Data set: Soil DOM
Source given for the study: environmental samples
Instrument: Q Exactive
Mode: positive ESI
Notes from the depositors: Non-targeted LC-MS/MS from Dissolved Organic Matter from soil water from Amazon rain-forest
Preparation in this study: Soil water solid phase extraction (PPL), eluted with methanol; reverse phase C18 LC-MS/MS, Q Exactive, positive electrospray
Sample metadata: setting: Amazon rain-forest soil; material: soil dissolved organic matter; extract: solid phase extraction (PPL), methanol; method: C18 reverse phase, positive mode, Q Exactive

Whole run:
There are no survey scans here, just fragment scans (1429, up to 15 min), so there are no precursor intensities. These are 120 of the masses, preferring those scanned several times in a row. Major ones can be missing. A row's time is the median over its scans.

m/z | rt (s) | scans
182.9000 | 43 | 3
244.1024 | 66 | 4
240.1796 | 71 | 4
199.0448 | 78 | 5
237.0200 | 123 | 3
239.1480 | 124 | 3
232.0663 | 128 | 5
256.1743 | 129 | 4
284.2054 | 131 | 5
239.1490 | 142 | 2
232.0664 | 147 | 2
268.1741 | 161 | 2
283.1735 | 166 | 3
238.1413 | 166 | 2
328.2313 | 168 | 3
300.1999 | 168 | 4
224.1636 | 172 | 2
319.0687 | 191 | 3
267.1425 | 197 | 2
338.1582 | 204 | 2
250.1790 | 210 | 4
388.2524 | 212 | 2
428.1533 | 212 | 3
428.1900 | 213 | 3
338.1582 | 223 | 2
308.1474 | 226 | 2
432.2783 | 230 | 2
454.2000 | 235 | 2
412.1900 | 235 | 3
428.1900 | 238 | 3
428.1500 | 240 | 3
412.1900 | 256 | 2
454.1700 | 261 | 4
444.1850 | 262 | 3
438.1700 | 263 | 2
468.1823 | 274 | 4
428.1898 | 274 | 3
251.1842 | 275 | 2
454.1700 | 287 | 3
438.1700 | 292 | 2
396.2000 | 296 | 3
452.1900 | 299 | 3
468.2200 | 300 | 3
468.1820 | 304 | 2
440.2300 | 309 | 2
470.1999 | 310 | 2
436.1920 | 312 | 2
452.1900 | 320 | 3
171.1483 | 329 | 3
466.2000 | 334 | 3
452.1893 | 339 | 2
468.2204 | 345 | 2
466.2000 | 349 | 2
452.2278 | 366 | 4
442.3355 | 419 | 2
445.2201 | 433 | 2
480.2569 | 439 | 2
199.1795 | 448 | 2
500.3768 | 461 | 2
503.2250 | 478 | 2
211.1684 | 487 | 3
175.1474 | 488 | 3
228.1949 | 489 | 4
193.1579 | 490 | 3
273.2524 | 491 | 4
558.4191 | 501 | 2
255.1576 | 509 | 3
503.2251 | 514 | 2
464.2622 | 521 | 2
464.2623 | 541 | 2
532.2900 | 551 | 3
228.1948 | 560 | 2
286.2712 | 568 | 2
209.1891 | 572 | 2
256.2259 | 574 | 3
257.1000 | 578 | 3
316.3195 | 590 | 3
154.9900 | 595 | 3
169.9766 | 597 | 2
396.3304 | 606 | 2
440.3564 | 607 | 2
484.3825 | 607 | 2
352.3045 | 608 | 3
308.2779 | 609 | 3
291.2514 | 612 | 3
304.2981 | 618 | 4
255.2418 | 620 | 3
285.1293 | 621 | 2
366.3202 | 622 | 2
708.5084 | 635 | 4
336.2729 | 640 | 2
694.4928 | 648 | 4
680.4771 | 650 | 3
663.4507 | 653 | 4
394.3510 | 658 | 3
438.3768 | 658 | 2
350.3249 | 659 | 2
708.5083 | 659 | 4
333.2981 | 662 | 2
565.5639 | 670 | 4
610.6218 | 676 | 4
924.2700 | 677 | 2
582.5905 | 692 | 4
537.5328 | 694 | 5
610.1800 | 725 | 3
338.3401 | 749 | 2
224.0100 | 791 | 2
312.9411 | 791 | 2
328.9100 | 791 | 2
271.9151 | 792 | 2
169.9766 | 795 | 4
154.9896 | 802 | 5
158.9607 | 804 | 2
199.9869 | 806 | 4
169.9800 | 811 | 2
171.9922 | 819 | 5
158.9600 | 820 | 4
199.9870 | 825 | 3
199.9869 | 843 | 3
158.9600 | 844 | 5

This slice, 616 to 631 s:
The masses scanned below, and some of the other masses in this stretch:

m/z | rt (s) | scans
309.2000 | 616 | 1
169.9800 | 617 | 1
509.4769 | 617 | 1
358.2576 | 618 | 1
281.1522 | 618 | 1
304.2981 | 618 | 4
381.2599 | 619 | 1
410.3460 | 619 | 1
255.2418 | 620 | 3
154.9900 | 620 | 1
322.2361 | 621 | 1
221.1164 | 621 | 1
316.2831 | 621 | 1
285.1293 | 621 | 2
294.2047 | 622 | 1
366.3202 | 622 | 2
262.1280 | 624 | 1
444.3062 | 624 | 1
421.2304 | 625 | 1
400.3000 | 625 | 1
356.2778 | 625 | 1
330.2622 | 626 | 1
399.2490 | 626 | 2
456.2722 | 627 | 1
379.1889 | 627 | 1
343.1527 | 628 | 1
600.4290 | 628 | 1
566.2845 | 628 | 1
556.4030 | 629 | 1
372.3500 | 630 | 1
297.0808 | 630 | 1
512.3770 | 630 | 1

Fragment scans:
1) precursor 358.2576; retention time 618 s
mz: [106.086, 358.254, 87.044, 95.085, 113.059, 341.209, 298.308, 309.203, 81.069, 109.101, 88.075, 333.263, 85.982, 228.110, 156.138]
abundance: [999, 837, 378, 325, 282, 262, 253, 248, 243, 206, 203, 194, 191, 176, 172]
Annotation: Tentative composition C19H36NO5+. (p = 0.55).
Peak formulas, by exact mass:
  358.254 C19H36NO5+ precursor
  156.138 C9H18NO+
  113.059 C6H9O2+
  109.101 C8H13+
  106.086 C4H12NO2+
  95.085 C7H11+
  88.075 C4H10NO+
  87.044 C4H7O2+
  81.069 C6H9+
Ranked candidates for C19H32O5 [M+NH4]+:
  1-(2-hydroxy-5-oxo-2H-furan-3-yl)tridecyl acetate, CCCCCCCCCCCCC(OC(C)=O)C1=CC(=O)OC1O (11%)
  none of these (89%)

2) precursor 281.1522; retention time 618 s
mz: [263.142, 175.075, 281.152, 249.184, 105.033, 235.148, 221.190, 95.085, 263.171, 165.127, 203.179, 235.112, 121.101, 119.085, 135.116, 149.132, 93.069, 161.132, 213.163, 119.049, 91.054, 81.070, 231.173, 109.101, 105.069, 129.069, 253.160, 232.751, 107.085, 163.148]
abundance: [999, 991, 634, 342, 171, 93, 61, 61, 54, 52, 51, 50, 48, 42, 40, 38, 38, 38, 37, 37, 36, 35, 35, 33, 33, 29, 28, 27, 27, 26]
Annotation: Ion C19H21O2+, likely [M+H]+ of C19H20O2; structure open. (p = 0.83).
Peak formulas, by exact mass:
  281.152 C19H21O2+ precursor
  263.142 C19H19O+ (loss of H2O)
  235.148 C18H19+ (loss of CH2O2)
  235.112 C17H15O+ (loss of C2H6O)
  175.075 C11H11O2+
  165.127 C11H17O+
  121.101 C9H13+
  119.085 C9H11+
  105.033 C7H5O+
  95.085 C7H11+

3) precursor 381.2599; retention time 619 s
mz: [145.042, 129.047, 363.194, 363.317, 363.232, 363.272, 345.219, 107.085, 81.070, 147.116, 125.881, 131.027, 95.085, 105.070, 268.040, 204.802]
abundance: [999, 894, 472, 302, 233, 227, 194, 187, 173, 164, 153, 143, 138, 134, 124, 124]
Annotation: Tentative composition C20H38NaO5+. The call may need more than this one scan.

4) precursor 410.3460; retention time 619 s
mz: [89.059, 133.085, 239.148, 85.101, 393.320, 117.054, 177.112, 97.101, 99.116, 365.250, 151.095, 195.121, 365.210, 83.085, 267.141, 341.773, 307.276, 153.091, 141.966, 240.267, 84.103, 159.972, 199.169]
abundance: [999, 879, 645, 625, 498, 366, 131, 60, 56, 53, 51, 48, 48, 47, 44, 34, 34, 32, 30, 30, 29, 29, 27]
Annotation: Tentatively 2-[2-[2-[2-(2-undecoxyethoxy)ethoxy]ethoxy]ethoxy]ethanol, CCCCCCCCCCCOCCOCCOCCOCCOCCO or a related isomer (C21H44O6, [M+NH4]+). (p = 0.65). Likely class: Organooxygen compounds.
Peak formulas, by exact mass:
  393.320 C21H45O6+ (loss of NH3)
  239.148 C10H23O6+
  151.095 C6H15O4+
  117.054 C5H9O3+
  99.116 C7H15+
  97.101 C7H13+
  85.101 C6H13+
  83.085 C6H11+

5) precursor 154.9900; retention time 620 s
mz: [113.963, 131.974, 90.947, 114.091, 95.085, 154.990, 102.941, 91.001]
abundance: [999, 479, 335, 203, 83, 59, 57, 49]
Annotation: Reads as iron adduct ion (FeC4H7N2O+). (p = 0.92)

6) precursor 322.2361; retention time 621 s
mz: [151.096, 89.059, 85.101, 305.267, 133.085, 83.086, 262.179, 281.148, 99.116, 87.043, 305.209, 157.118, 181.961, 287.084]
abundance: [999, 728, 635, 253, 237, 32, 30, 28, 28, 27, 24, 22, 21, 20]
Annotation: Tentative composition C19H32NO3+. (p = 0.61).
Peak formulas, by exact mass:
  85.101 C6H13+

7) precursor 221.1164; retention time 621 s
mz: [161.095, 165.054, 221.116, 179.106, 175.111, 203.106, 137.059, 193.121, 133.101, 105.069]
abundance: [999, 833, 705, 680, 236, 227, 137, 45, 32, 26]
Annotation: Ion formula C13H17O3+; adduct and structure open. Possibly formed in the source. (p = 1.00).
Peak formulas, by exact mass:
  221.116 C13H17O3+ precursor
  203.106 C13H15O2+ (loss of H2O)
  193.121 C12H17O2+ (loss of CO)
  179.106 C11H15O2+ (loss of C2H2O)
  175.111 C12H15O+ (loss of CH2O2)
  165.054 C9H9O3+ (loss of C4H8)
  161.095 C11H13O+ (loss of C2H4O2)
  137.059 C8H9O2+ (loss of C5H8O)

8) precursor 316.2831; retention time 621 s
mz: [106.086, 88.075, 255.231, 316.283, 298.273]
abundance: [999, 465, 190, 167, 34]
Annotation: Likely N,N-bis(2-hydroxyethyl)tetradecanamide, CCCCCCCCCCCCCC(=O)N(CCO)CCO or a close isomer (C18H37NO3, [M+H]+). (p = 0.73). Likely class: Fatty Acyls.
Peak formulas, by exact mass:
  316.283 C18H38NO3+ precursor
  255.231 C16H31O2+ (loss of C2H7NO)
  106.086 C4H12NO2+
  88.075 C4H10NO+

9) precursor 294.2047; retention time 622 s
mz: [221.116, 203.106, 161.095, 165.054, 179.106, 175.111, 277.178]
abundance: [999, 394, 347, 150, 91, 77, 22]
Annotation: Ion formula C17H28NO3+; adduct and structure open. (p = 1.00). Likely class: Benzene and substituted derivatives.
Peak formulas, by exact mass:
  221.116 C13H17O3+ (loss of C4H11N)
  179.106 C11H15O2+
  175.111 C12H15O+
  165.054 C9H9O3+
  161.095 C11H13O+

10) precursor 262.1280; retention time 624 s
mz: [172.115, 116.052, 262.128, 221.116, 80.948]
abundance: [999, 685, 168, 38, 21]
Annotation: Ion C12H24NOS2+, likely [M+H]+ of C12H23NOS2; structure open. A better scan would help confirm this. (p = 0.79).
Peak formulas, by exact mass:
  262.128 C12H24NOS2+ precursor
  172.115 C9H18NS+ (loss of C3H6OS)
  116.052 C5H10NS+

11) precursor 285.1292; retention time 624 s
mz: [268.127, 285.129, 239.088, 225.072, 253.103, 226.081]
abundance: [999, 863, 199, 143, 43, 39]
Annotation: Ion C18H21OS+, likely [M+H]+ of C18H20OS; structure open. (p = 0.77).
Peak formulas, by exact mass:
  285.129 C18H21OS+ precursor
  268.127 C18H20S+•
  253.103 C17H17S+ (loss of CH4O)
  239.088 C16H15S+ (loss of C2H6O)
  225.072 C15H13S+ (loss of C3H8O)

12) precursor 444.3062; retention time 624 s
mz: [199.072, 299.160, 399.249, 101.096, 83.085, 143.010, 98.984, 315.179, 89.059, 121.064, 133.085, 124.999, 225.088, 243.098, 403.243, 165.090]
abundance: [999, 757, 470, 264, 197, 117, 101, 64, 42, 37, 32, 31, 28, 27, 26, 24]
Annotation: Ion C20H47NO7P+, likely [M+NH4]+ of C20H43O7P; structure open. (p = 0.84).
Peak formulas, by exact mass:
  399.249 C18H40O7P+ (loss of C2H7N)
  299.160 C12H28O6P+
  199.072 C6H16O5P+
  143.010 C2H8O5P+
  101.096 C6H13O+
  98.984 H4O4P+
  89.059 C4H9O2+
  83.085 C6H11+
Ranked candidates for C20H43O7P [M+NH4]+:
  CCCCCCOCCOP(=O)(OCCOCCCC)OCCOCCCC (in silico) (10%)
  none of these (90%)

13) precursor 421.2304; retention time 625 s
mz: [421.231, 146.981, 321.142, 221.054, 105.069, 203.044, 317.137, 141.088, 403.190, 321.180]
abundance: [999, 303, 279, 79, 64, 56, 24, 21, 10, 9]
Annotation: Ion C18H39NaO7P+, likely [M+Na]+ of C18H39O7P; structure open. (p = 0.99). Likely class: Organic phosphoric acids and derivatives.
Peak formulas, by exact mass:
  421.231 C18H39NaO7P+ precursor
  321.142 C12H27NaO6P+
  221.054 C6H15NaO5P+
  203.044 C6H13NaO4P+
  146.981 C2H5NaO4P+
  141.088 C6H14NaO2+
  105.069 C8H9+
Ranked candidates for C18H39O7P [M+Na]+:
  Tri(butoxyethyl)phosphate, CCCCOCCOP(=O)(OCCOCCCC)OCCOCCCC (17%)
  none of these (83%)

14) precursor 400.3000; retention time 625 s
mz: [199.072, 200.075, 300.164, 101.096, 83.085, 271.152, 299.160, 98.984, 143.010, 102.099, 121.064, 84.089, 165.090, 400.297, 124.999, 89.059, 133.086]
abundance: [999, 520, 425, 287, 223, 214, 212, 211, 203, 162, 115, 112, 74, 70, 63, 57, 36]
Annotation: Small ions: 121.064 C8H9O+, 101.096 C6H13O+, 89.059 C4H9O2+, 83.085 C6H11+. No formula scored well. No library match.

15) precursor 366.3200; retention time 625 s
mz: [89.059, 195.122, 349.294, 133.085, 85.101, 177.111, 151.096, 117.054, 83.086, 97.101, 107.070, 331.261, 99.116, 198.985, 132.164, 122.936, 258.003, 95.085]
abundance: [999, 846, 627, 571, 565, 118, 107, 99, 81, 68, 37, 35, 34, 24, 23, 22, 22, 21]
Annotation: Neutral losses: NH3 to 349.294. Small ions: 133.085 C6H13O3+, 117.054 C5H9O3+, 97.101 C7H13+, 89.059 C4H9O2+, 85.101 C6H13+, 83.086 C6H11+. Often a marker: 133.085 (polyethylene glycol unit), 89.059 (polyethylene glycol unit); isomers are possible. No formula scored well. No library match.

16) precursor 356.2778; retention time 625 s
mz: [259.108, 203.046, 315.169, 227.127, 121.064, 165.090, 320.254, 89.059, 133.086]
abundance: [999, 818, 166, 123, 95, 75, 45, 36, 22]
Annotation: Ion formula C20H38NO4+; adduct and structure open. Much of the strong signal is not assigned to this ion.

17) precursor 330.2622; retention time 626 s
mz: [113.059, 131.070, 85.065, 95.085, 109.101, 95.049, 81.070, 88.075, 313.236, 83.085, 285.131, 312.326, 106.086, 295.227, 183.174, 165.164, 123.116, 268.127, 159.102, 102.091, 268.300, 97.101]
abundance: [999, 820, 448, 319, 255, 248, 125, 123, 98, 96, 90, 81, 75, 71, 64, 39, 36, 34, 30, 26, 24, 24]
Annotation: Ion formula C18H36NO4+; adduct and structure open. (p = 1.00).
Peak formulas, by exact mass:
  313.236 C18H33O4+ (loss of NH3)
  295.227 C18H31O3+ (loss of H2O + NH3)
  183.174 C12H23O+
  131.070 C6H11O3+
  113.059 C6H9O2+
  109.101 C8H13+
  95.085 C7H11+
  95.049 C6H7O+
  85.065 C5H9O+
  83.085 C6H11+
  81.070 C6H9+

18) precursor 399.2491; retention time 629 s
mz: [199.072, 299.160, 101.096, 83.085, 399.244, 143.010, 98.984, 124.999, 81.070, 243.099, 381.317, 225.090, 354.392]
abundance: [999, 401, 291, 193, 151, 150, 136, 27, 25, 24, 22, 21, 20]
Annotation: Appears at about the same time as scan 13, and the two masses fit one molecule, C18H39O7P, as [M+Na]+ there and [M+H]+ here. Neutral formula C18H39O7P ([M+H]+); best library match Tri(butoxyethyl)phosphate, SMILES CCCCOCCOP(=O)(OCCOCCCC)OCCOCCCC. Class: Organic acids and derivatives / Organic phosphoric acids and derivatives.
Peak formulas, by exact mass:
  299.160 C12H28O6P+ from *OP(=O)(OCCOCCCC)OCCOCCCC
  199.072 C6H16O5P+
  143.010 C2H8O5P+
  124.999 C2H6O4P+
  101.096 C6H13O+ from *CCOCCCC
  98.984 H4O4P+
  83.085 C6H11+

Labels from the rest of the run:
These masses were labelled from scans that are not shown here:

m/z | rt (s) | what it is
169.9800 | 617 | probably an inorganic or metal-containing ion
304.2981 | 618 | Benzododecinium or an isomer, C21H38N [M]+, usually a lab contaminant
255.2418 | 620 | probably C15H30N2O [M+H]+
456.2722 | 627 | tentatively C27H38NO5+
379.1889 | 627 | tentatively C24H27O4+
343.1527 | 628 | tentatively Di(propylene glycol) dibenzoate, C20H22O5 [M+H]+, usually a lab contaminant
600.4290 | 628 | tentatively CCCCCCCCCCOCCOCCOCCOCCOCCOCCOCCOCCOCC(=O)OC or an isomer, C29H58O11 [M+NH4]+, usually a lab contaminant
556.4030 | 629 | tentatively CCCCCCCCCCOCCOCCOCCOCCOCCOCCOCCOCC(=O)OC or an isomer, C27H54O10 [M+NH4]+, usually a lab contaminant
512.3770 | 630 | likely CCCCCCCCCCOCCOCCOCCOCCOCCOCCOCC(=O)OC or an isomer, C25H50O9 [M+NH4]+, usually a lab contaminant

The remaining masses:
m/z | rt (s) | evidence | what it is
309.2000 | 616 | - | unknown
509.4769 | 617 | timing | probably [2M+H]+ of the molecule that gives 255.2418 (C15H30N2O)
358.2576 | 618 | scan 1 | tentatively C19H36NO5+
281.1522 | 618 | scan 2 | probably C19H20O2 [M+H]+
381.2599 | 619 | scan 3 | tentatively C20H38NaO5+
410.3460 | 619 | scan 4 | tentatively 2-[2-[2-[2-(2-undecoxyethoxy)ethoxy]ethoxy]ethoxy]ethanol or an isomer, C21H44O6 [M+NH4]+, usually a lab contaminant
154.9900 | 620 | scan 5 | probably an iron adduct ion
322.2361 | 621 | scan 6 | tentatively C19H32NO3+
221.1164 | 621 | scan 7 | C13H17O3+
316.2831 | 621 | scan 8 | likely N,N-bis(2-hydroxyethyl)tetradecanamide or an isomer, C18H37NO3 [M+H]+, usually a lab contaminant
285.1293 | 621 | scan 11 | probably C18H20OS [M+H]+
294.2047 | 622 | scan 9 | C17H28NO3+
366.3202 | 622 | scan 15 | unknown
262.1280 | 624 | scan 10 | probably C12H23NOS2 [M+H]+
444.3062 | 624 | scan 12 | probably C20H43O7P [M+NH4]+
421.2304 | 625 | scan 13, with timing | probably [M+Na]+ of the molecule that gives 399.2490 (putatively Tri(butoxyethyl)phosphate), usually a lab contaminant
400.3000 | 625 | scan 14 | unknown
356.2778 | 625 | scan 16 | probably C20H38NO4+ (the spectrum may be mixed)
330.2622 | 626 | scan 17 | C18H36NO4+
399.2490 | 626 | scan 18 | putatively Tri(butoxyethyl)phosphate, C18H39O7P [M+H]+, usually a lab contaminant
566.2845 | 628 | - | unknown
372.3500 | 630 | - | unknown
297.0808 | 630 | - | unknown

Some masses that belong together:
- At 620 s, 2 masses probably come from one molecule, C15H30N2O: 255.2418 [M+H]+ and 509.4769 [2M+H]+.
- At 626 s, 2 masses probably come from one molecule, putatively Tri(butoxyethyl)phosphate (C18H39O7P), usually a lab contaminant: 399.2490 [M+H]+ and 421.2304 [M+Na]+.